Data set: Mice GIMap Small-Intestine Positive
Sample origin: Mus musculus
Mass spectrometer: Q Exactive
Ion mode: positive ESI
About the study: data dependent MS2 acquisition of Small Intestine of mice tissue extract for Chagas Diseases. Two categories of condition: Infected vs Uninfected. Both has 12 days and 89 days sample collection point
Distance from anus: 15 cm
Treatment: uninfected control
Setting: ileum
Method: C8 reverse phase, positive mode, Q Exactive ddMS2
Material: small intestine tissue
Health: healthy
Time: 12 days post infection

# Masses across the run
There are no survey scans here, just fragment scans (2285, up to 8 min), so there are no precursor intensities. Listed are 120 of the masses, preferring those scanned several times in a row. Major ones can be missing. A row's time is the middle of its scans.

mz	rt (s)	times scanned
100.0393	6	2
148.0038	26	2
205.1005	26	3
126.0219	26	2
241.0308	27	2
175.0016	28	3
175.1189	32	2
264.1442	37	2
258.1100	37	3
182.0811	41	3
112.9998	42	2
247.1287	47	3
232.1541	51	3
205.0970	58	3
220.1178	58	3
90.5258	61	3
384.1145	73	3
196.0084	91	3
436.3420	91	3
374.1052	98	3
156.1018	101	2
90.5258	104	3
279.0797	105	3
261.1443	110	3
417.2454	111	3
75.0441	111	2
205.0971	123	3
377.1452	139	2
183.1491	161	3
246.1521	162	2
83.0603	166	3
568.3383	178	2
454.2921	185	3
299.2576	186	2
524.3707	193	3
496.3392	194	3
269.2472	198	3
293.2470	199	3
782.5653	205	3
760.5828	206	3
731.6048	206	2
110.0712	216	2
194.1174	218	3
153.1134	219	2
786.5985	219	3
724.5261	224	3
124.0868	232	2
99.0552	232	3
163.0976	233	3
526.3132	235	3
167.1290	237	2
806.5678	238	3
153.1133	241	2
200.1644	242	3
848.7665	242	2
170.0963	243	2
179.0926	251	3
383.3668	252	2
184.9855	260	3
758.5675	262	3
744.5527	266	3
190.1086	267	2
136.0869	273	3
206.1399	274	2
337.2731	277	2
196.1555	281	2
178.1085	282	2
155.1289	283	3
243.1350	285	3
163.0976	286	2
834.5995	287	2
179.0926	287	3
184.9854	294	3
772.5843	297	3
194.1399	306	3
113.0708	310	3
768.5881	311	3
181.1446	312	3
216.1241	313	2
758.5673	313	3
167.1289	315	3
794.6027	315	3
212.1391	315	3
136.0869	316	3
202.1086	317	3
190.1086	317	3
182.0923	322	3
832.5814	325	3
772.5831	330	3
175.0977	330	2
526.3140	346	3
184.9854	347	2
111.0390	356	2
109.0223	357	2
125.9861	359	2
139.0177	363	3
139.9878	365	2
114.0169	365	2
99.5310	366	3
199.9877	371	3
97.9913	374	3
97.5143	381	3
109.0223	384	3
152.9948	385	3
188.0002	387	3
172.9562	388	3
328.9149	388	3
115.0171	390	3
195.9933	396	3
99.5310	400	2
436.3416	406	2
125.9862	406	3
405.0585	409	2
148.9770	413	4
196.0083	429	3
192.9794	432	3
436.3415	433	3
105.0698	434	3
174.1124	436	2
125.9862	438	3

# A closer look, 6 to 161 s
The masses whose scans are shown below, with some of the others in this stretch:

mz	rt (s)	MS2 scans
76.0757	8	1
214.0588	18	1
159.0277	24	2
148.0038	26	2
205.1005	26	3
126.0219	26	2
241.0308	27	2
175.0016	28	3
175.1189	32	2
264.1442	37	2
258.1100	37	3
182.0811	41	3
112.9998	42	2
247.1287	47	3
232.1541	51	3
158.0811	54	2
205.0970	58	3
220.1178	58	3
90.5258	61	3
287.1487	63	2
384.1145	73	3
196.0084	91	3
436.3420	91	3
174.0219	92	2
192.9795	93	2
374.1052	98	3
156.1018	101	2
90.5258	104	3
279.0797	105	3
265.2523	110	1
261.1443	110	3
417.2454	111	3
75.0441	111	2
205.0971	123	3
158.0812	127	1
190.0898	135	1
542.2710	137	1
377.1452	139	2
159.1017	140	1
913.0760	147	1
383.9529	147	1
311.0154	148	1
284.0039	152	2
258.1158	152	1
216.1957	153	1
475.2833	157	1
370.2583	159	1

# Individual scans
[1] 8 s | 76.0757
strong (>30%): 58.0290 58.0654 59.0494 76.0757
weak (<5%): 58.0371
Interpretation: [M+H]+ of C3H9NO; best candidate, uncertain: Alaninol, CC(N)CO. Likely class: Organonitrogen compounds.
Peaks:
m/z 76.0757 C3H10NO+ precursor
m/z 59.0494 C3H7O+ (loss of NH3)
m/z 58.0654 C3H8N+ (loss of H2O)
Candidates for C3H9NO [M+H]+, with the chance of each:
Alaninol, CC(N)CO (57%)
3-Amino-1-propanol, NCCCO (6%)
1-Amino-2-propanol, CC(O)CN (4%)
something else (33%)

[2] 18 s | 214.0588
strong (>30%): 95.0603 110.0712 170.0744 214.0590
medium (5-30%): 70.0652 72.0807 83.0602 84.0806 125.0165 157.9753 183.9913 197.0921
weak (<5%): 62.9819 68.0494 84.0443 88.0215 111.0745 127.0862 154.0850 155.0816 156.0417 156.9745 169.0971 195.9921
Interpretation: Ion formula probably C6H13KN3O3+. The call may need more than this one scan.
Peaks:
m/z 214.0590 C6H13KN3O3+ precursor
m/z 156.0417 C5H11KNO2+ (loss of CH2N2O)
m/z 127.0862 C6H11N2O+ (loss of H2KNO2)
m/z 110.0712 C5H8N3+
m/z 95.0603 C5H7N2+
m/z 84.0806 C5H10N+
m/z 84.0443 C4H6NO+
m/z 83.0602 C4H7N2+
m/z 72.0807 C4H10N+
m/z 70.0652 C4H8N+
m/z 68.0494 C4H6N+
Candidates for C6H13N3O3 [M+K]+, with the chance of each:
Citrulline, NC(=O)NCCCC(N)C(=O)O (24%)
something else (76%)

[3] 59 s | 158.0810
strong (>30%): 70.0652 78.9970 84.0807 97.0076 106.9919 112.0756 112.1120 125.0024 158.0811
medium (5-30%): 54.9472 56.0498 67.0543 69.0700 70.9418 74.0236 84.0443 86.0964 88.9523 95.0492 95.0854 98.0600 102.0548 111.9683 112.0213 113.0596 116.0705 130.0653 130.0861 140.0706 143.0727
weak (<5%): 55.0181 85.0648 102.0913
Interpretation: Ion formula C7H12NO3+; adduct and structure open.
Peaks:
m/z 158.0811 C7H12NO3+ precursor
m/z 140.0706 C7H10NO2+ (loss of H2O)
m/z 130.0861 C6H12NO2+ (loss of CO)
m/z 116.0705 C5H10NO2+ (loss of C2H2O)
m/z 113.0596 C6H9O2+ (loss of CH3NO)
m/z 112.0756 C6H10NO+ (loss of CH2O2)
m/z 102.0913 C5H12NO+ (loss of C2O2)
m/z 102.0548 C4H8NO2+ (loss of C3H4O)
m/z 98.0600 C5H8NO+ (loss of C2H4O2)
m/z 95.0492 C6H7O+ (loss of CH5NO2)
m/z 86.0964 C5H12N+ (loss of C2O3)
m/z 85.0648 C5H9O+ (loss of C2H3NO2)
m/z 84.0807 C5H10N+ (loss of C2H2O3)
m/z 84.0443 C4H6NO+ (loss of C3H6O2)
m/z 74.0236 C2H4NO2+ (loss of C5H8O)
m/z 70.0652 C4H8N+ (loss of C3H4O3)
m/z 69.0700 C5H9+ (loss of C2H3NO3)
m/z 67.0543 C5H7+ (loss of C2H5NO3)
m/z 56.0498 C3H6N+
m/z 55.0181 C3H3O+

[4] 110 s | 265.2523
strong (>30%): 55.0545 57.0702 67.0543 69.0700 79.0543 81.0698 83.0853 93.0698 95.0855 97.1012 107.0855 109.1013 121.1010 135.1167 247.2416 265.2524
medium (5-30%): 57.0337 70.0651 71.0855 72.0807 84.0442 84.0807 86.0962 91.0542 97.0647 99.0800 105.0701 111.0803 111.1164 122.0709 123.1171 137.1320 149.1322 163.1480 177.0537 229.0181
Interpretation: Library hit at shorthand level: FA 18:1 | C18H34O2 | [M+H-H2O]+. Compound class: fatty acid.
Peaks:
m/z 265.2524 C18H33O+ precursor
m/z 247.2416 C18H31+ (loss of H2O)
m/z 163.1480 C12H19+
m/z 149.1322 C11H17+
m/z 137.1320 C10H17+
m/z 135.1167 C10H15+
m/z 123.1171 C9H15+
m/z 121.1010 C9H13+
m/z 111.1164 C8H15+
m/z 111.0803 C7H11O+
m/z 109.1013 C8H13+
m/z 107.0855 C8H11+
m/z 99.0800 C6H11O+
m/z 97.1012 C7H13+
m/z 97.0647 C6H9O+
m/z 95.0855 C7H11+
m/z 93.0698 C7H9+
m/z 91.0542 C7H7+
m/z 83.0853 C6H11+
m/z 81.0698 C6H9+
m/z 79.0543 C6H7+
m/z 71.0855 C5H11+
m/z 69.0700 C5H9+
m/z 67.0543 C5H7+
m/z 57.0702 C4H9+
m/z 57.0337 C3H5O+
m/z 55.0545 C4H7+

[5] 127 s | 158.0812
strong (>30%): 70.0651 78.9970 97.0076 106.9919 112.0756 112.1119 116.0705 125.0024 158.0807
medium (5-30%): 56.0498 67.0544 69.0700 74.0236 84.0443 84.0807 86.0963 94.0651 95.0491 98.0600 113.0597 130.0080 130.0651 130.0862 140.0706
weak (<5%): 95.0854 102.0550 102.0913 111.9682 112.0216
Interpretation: Ion formula C7H12NO3+; adduct and structure open.
Peaks:
m/z 158.0807 C7H12NO3+ precursor
m/z 140.0706 C7H10NO2+ (loss of H2O)
m/z 130.0862 C6H12NO2+ (loss of CO)
m/z 116.0705 C5H10NO2+ (loss of C2H2O)
m/z 113.0597 C6H9O2+ (loss of CH3NO)
m/z 112.0756 C6H10NO+ (loss of CH2O2)
m/z 102.0913 C5H12NO+ (loss of C2O2)
m/z 102.0550 C4H8NO2+ (loss of C3H4O)
m/z 98.0600 C5H8NO+ (loss of C2H4O2)
m/z 95.0491 C6H7O+ (loss of CH5NO2)
m/z 94.0651 C6H8N+ (loss of CH2O2 + H2O)
m/z 86.0963 C5H12N+ (loss of C2O3)
m/z 84.0807 C5H10N+ (loss of C2H2O3)
m/z 84.0443 C4H6NO+ (loss of C3H6O2)
m/z 74.0236 C2H4NO2+ (loss of C5H8O)
m/z 70.0651 C4H8N+ (loss of C3H4O3)
m/z 69.0700 C5H9+ (loss of C2H3NO3)
m/z 67.0544 C5H7+ (loss of C2H5NO3)
m/z 56.0498 C3H6N+

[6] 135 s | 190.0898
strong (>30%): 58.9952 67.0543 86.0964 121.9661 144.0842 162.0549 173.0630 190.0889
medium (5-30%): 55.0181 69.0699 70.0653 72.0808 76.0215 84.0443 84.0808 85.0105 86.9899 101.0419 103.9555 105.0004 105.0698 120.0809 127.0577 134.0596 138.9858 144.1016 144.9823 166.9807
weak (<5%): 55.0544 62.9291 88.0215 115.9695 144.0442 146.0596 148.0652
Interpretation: Ion C8H16NO2S+, likely [M+H]+ of C8H15NO2S; structure open. Likely class: Carboxylic acids and derivatives.
Peaks:
m/z 190.0889 C8H16NO2S+ precursor
m/z 173.0630 C8H13O2S+ (loss of NH3)
m/z 144.1016 C7H14NO2+ (loss of CH2S)
m/z 144.0842 C7H14NS+ (loss of CH2O2)
m/z 127.0577 C7H11S+ (loss of CH5NO2)
m/z 120.0809 C8H10N+
m/z 105.0698 C8H9+
m/z 105.0004 C3H5O2S+ (loss of C5H11N)
m/z 101.0419 C5H9S+ (loss of C3H7NO2)
m/z 88.0215 C3H6NS+
m/z 86.9899 C3H3OS+
m/z 86.0964 C5H12N+
m/z 85.0105 C4H5S+
m/z 84.0808 C5H10N+
m/z 84.0443 C4H6NO+
m/z 76.0215 C2H6NS+
m/z 72.0808 C4H10N+
m/z 70.0653 C4H8N+
m/z 69.0699 C5H9+
m/z 67.0543 C5H7+
m/z 58.9952 C2H3S+
m/z 55.0544 C4H7+
m/z 55.0181 C3H3O+

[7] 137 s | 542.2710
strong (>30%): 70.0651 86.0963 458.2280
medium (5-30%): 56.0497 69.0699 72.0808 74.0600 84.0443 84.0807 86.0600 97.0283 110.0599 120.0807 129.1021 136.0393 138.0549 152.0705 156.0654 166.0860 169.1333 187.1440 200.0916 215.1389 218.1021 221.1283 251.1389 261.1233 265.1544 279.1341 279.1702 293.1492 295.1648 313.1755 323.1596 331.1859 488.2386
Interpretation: Ion C25H40N3O10+, likely [M+H]+ of C25H39N3O10; structure open. Likely class: Carboxylic acids and derivatives.
Peaks:
m/z 488.2386 C25H34N3O7+ (loss of 3 H2O)
m/z 458.2280 C24H32N3O6+
m/z 331.1859 C15H27N2O6+
m/z 323.1596 C16H23N2O5+
m/z 313.1755 C15H25N2O5+
m/z 295.1648 C15H23N2O4+
m/z 293.1492 C15H21N2O4+
m/z 279.1702 C15H23N2O3+
m/z 279.1341 C14H19N2O4+
m/z 265.1544 C14H21N2O3+
m/z 261.1233 C14H17N2O3+
m/z 251.1389 C13H19N2O3+
m/z 221.1283 C12H17N2O2+
m/z 218.1021 C9H16NO5+
m/z 215.1389 C10H19N2O3+
m/z 200.0916 C9H14NO4+
m/z 187.1440 C9H19N2O2+
m/z 169.1333 C9H17N2O+
m/z 166.0860 C9H12NO2+
m/z 156.0654 C7H10NO3+
m/z 152.0705 C8H10NO2+
m/z 138.0549 C7H8NO2+
m/z 136.0393 C7H6NO2+
m/z 129.1021 C6H13N2O+
m/z 120.0807 C8H10N+
m/z 110.0599 C6H8NO+
m/z 97.0283 C5H5O2+
m/z 86.0963 C5H12N+
m/z 86.0600 C4H8NO+
m/z 84.0807 C5H10N+
m/z 84.0443 C4H6NO+
m/z 74.0600 C3H8NO+
m/z 72.0808 C4H10N+
m/z 70.0651 C4H8N+
m/z 69.0699 C5H9+
m/z 56.0497 C3H6N+
Candidates for C25H39N3O10 [M+H]+, with the chance of each:
CCC(C)C(NC(=O)C(NCC(=O)C(O)C(O)C(O)CO)C(C)O)C(=O)NC(Cc1ccccc1)C(=O)O (in silico) (17%)
something else (83%)

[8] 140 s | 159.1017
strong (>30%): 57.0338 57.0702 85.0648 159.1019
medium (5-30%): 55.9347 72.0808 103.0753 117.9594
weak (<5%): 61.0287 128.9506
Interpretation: Ion formula C8H15O3+; adduct and structure open.
Peaks:
m/z 159.1019 C8H15O3+ precursor
m/z 103.0753 C5H11O2+ (loss of C3H4O)
m/z 85.0648 C5H9O+ (loss of C3H6O2)
m/z 61.0287 C2H5O2+ (loss of C6H10O)
m/z 57.0702 C4H9+
m/z 57.0338 C3H5O+
Candidates, with the chance of each:
3-oxopropyl 3-methylbutanoate, CC(C)CC(=O)OCCC=O as [M+H]+ (18%)
3-(3-methylbutyryl)-glycerol, CC(C)CC(=O)OCC(O)CO as [M+H-H2O]+ (7%)
pentanoic acid 2,3-dihydroxy-propyl ester, CCCCC(=O)OCC(O)CO as [M+H-H2O]+ (5%)
something else (70%)

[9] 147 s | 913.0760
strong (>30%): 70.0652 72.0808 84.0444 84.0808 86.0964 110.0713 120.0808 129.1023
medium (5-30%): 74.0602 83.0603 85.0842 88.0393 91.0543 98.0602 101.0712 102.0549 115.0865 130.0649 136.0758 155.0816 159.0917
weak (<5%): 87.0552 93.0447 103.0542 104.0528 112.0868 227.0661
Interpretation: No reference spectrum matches. Formula: undetermined. Low-mass fragments fit 159.0917 C10H11N2+, 155.0816 C7H11N2O2+, 136.0758 C8H10NO+, 130.0649 C9H8N+, 129.1023 C6H13N2O+, 120.0808 C8H10N+, 115.0865 C5H11N2O+, 110.0713 C5H8N3+, 102.0549 C4H8NO2+, 101.0712 C4H9N2O+, 98.0602 C5H8NO+, 91.0543 C7H7+, 88.0393 C3H6NO2+, 86.0964 C5H12N+, 84.0808 C5H10N+, 84.0444 C4H6NO+, 83.0603 C4H7N2+, 74.0602 C3H8NO+, 72.0808 C4H10N+, 70.0652 C4H8N+.

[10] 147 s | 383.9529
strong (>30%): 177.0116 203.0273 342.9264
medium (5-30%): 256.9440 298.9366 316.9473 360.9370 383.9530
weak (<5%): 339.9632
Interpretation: Reads as inorganic or metal-containing ion.

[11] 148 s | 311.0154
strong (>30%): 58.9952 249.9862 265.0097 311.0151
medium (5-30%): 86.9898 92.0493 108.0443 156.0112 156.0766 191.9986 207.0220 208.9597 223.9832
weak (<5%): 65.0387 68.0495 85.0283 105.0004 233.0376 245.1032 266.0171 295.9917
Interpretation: Ion C12H11N2O4S2+, likely [M+H]+ of C12H10N2O4S2; structure open. Likely class: Carboxylic acids and derivatives.
Peaks:
m/z 311.0151 C12H11N2O4S2+ precursor
m/z 265.0097 C11H9N2O2S2+ (loss of CH2O2)
m/z 249.9862 C10H6N2O2S2+•
m/z 233.0376 C11H9N2O2S+ (loss of CH2O2S)
m/z 223.9832 C9H6NO2S2+ (loss of C3H5NO2)
m/z 207.0220 C9H7N2O2S+
m/z 156.0112 C6H6NO2S+
m/z 108.0443 C6H6NO+
m/z 105.0004 C3H5O2S+
m/z 92.0493 C6H6N+
m/z 86.9898 C3H3OS+
m/z 85.0283 C4H5O2+
m/z 68.0495 C4H6N+
m/z 65.0387 C5H5+
m/z 58.9952 C2H3S+
Candidates for C12H10N2O4S2 [M+H]+, with the chance of each:
COc1ccc2nc(C3=NC(C(=O)O)CS3)sc2c1O (in silico) (11%)
COc1cc2sc(C3=NC(C(=O)O)CS3)nc2cc1O (in silico) (3%)
something else (86%)

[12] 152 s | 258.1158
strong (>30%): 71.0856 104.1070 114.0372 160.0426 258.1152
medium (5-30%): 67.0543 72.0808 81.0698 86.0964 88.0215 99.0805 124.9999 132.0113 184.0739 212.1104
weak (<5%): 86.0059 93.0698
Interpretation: Ion C12H20NO3S+, likely [M+H]+ of C12H19NO3S; structure open.
Peaks:
m/z 258.1152 C12H20NO3S+ precursor
m/z 212.1104 C11H18NOS+ (loss of CH2O2)
m/z 160.0426 C6H10NO2S+ (loss of C6H10O)
m/z 132.0113 C4H6NO2S+
m/z 114.0372 C5H8NS+
m/z 104.1070 C5H14NO+
m/z 99.0805 C6H11O+
m/z 93.0698 C7H9+
m/z 88.0215 C3H6NS+
m/z 86.0964 C5H12N+
m/z 86.0059 C3H4NS+
m/z 81.0698 C6H9+
m/z 72.0808 C4H10N+
m/z 71.0856 C5H11+
m/z 67.0543 C5H7+
Candidates for C12H19NO3S [M+H]+, with the chance of each:
3-oxo-N-[(3S)-2-oxothiolan-3-yl]octanamide, CCCCCC(=O)CC(=O)NC1CCSC1=O (12%)
CCCCC1C(=O)N2C1SC(C)(C)C2C(=O)O (in silico) (5%)
something else (83%)

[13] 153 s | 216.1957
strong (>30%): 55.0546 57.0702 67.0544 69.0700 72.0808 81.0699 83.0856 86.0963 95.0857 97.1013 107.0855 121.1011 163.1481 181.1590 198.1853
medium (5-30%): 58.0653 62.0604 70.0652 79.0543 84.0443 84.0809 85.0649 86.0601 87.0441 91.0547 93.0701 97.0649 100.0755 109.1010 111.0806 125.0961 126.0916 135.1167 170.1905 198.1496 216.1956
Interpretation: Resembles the [M+H]+ spectrum of 12-Hydroxy lauric acid (O=C(O)CCCCCCCCCCCO, m/z 217.1798); the precursor differs by +HN -O. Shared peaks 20, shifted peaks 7. Likely C12H25NO2, observed as [M+H]+. Probably O replaced by NH (such as acid to amide); the site is not known. Treat the relationship as a lead only.
Peaks:
m/z 216.1956 C12H26NO2+ precursor
m/z 198.1853 C12H24NO+ (loss of H2O)
m/z 181.1590 C12H21O+ (loss of H2O + NH3)
m/z 163.1481 C12H19+ (loss of 2 H2O + NH3)
m/z 135.1167 C10H15+
m/z 121.1011 C9H13+
m/z 111.0806 C7H11O+
m/z 109.1010 C8H13+
m/z 107.0855 C8H11+
m/z 100.0755 C5H10NO+
m/z 97.1013 C7H13+
m/z 97.0649 C6H9O+
m/z 95.0857 C7H11+
m/z 93.0701 C7H9+
m/z 85.0649 C5H9O+
m/z 84.0809 C5H10N+
m/z 83.0856 C6H11+
m/z 81.0699 C6H9+
m/z 79.0543 C6H7+
m/z 72.0808 C4H10N+
m/z 70.0652 C4H8N+
m/z 69.0700 C5H9+
m/z 67.0544 C5H7+
m/z 58.0653 C3H8N+
m/z 57.0702 C4H9+
m/z 55.0546 C4H7+

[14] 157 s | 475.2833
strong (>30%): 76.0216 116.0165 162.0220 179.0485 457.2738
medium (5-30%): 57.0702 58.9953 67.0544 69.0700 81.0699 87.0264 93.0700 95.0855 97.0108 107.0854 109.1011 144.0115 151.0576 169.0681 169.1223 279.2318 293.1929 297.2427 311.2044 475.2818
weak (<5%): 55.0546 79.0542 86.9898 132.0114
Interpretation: Ion formula probably C23H43N2O6S+. Likely class: Carboxylic acids and derivatives.
Peaks:
m/z 475.2818 C23H43N2O6S+ precursor
m/z 457.2738 C23H41N2O5S+ (loss of H2O)
m/z 311.2044 C18H31O2S+
m/z 297.2427 C18H33O3+
m/z 293.1929 C18H29OS+
m/z 279.2318 C18H31O2+
m/z 169.1223 C10H17O2+
m/z 169.0681 C9H13OS+
m/z 162.0220 C5H8NO3S+
m/z 151.0576 C9H11S+
m/z 144.0115 C5H6NO2S+
m/z 132.0114 C4H6NO2S+
m/z 116.0165 C4H6NOS+
m/z 109.1011 C8H13+
m/z 107.0854 C8H11+
m/z 97.0108 C5H5S+
m/z 95.0855 C7H11+
m/z 93.0700 C7H9+
m/z 87.0264 C4H7S+
m/z 86.9898 C3H3OS+
m/z 81.0699 C6H9+
m/z 79.0542 C6H7+
m/z 76.0216 C2H6NS+
m/z 69.0700 C5H9+
m/z 67.0544 C5H7+
m/z 58.9953 C2H3S+
m/z 57.0702 C4H9+
m/z 55.0546 C4H7+

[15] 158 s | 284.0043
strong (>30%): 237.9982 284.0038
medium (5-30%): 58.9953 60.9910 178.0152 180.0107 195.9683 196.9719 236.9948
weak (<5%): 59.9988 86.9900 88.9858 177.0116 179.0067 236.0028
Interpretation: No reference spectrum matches. Tentative formulas, best first: C11H10NO4S2+, score 0.45. Precursor loses CH2O2 to 237.9982.

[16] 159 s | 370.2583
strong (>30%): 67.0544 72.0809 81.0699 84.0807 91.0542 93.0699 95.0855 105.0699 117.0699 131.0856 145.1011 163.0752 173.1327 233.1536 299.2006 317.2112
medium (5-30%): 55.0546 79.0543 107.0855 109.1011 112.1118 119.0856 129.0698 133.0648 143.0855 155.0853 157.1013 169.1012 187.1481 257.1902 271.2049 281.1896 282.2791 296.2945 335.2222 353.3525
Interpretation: Ion formula C20H36NO5+; adduct and structure open. Likely class: Fatty Acyls.
Peaks:
m/z 335.2222 C20H31O4+ (loss of H2O + NH3)
m/z 317.2112 C20H29O3+ (loss of 2 H2O + NH3)
m/z 299.2006 C20H27O2+
m/z 282.2791 C18H36NO+ (loss of C2O4)
m/z 281.1896 C20H25O+
m/z 271.2049 C19H27O+
m/z 257.1902 C18H25O+
m/z 187.1481 C14H19+
m/z 173.1327 C13H17+
m/z 169.1012 C13H13+
m/z 163.0752 C10H11O2+
m/z 157.1013 C12H13+
m/z 155.0853 C12H11+
m/z 145.1011 C11H13+
m/z 143.0855 C11H11+
m/z 133.0648 C9H9O+
m/z 131.0856 C10H11+
m/z 129.0698 C10H9+
m/z 119.0856 C9H11+
m/z 117.0699 C9H9+
m/z 109.1011 C8H13+
m/z 107.0855 C8H11+
m/z 105.0699 C8H9+
m/z 95.0855 C7H11+
m/z 93.0699 C7H9+
m/z 91.0542 C7H7+
m/z 81.0699 C6H9+
m/z 79.0543 C6H7+
m/z 67.0544 C5H7+
m/z 55.0546 C4H7+

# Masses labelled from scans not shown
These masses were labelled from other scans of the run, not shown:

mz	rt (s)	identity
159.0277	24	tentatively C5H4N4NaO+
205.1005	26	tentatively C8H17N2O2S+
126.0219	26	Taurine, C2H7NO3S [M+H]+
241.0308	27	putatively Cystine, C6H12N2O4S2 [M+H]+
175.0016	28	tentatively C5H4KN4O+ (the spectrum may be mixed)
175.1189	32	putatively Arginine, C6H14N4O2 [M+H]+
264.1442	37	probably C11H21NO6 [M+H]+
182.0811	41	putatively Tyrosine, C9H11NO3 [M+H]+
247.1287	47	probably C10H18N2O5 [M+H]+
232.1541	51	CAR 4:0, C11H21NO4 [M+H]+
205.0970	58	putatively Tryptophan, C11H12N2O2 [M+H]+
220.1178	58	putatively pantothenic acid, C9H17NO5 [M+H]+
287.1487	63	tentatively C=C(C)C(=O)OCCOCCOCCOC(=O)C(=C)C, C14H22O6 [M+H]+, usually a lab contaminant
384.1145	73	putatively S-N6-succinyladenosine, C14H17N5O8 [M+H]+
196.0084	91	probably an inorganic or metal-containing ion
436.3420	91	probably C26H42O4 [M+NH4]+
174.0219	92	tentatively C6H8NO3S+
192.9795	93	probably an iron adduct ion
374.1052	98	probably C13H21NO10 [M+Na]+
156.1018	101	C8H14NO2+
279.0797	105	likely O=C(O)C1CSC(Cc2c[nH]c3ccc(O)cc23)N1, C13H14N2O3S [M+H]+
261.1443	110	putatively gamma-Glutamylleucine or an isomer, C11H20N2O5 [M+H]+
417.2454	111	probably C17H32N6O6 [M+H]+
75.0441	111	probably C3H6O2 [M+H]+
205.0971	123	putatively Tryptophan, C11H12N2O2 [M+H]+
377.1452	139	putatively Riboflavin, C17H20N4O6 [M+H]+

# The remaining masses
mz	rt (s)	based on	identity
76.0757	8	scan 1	tentatively Alaninol, C3H9NO [M+H]+
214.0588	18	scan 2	tentatively C6H13KN3O3+
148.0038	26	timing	probably [M+Na]+ of the molecule that gives 126.0219 (Taurine)
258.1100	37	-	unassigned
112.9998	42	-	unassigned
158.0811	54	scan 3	C7H12NO3+
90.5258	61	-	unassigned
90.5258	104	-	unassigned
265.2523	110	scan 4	putatively FA 18:1, C18H34O2 [M+H-H2O]+
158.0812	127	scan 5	C7H12NO3+
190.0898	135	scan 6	probably C8H15NO2S [M+H]+
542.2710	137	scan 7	probably C25H39N3O10 [M+H]+
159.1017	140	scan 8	C8H15O3+
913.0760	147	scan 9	unassigned
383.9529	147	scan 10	probably an inorganic or metal-containing ion
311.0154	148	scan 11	probably C12H10N2O4S2 [M+H]+
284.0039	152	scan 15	unassigned
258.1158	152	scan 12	probably C12H19NO3S [M+H]+
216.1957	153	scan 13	probably C12H25NO2 [M+H]+
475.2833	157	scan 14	tentatively C23H43N2O6S+
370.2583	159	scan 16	C20H36NO5+

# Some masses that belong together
- At 26 s, 2 masses probably come from one molecule, Taurine (C2H7NO3S): 126.0219 [M+H]+ and 148.0038 [M+Na]+.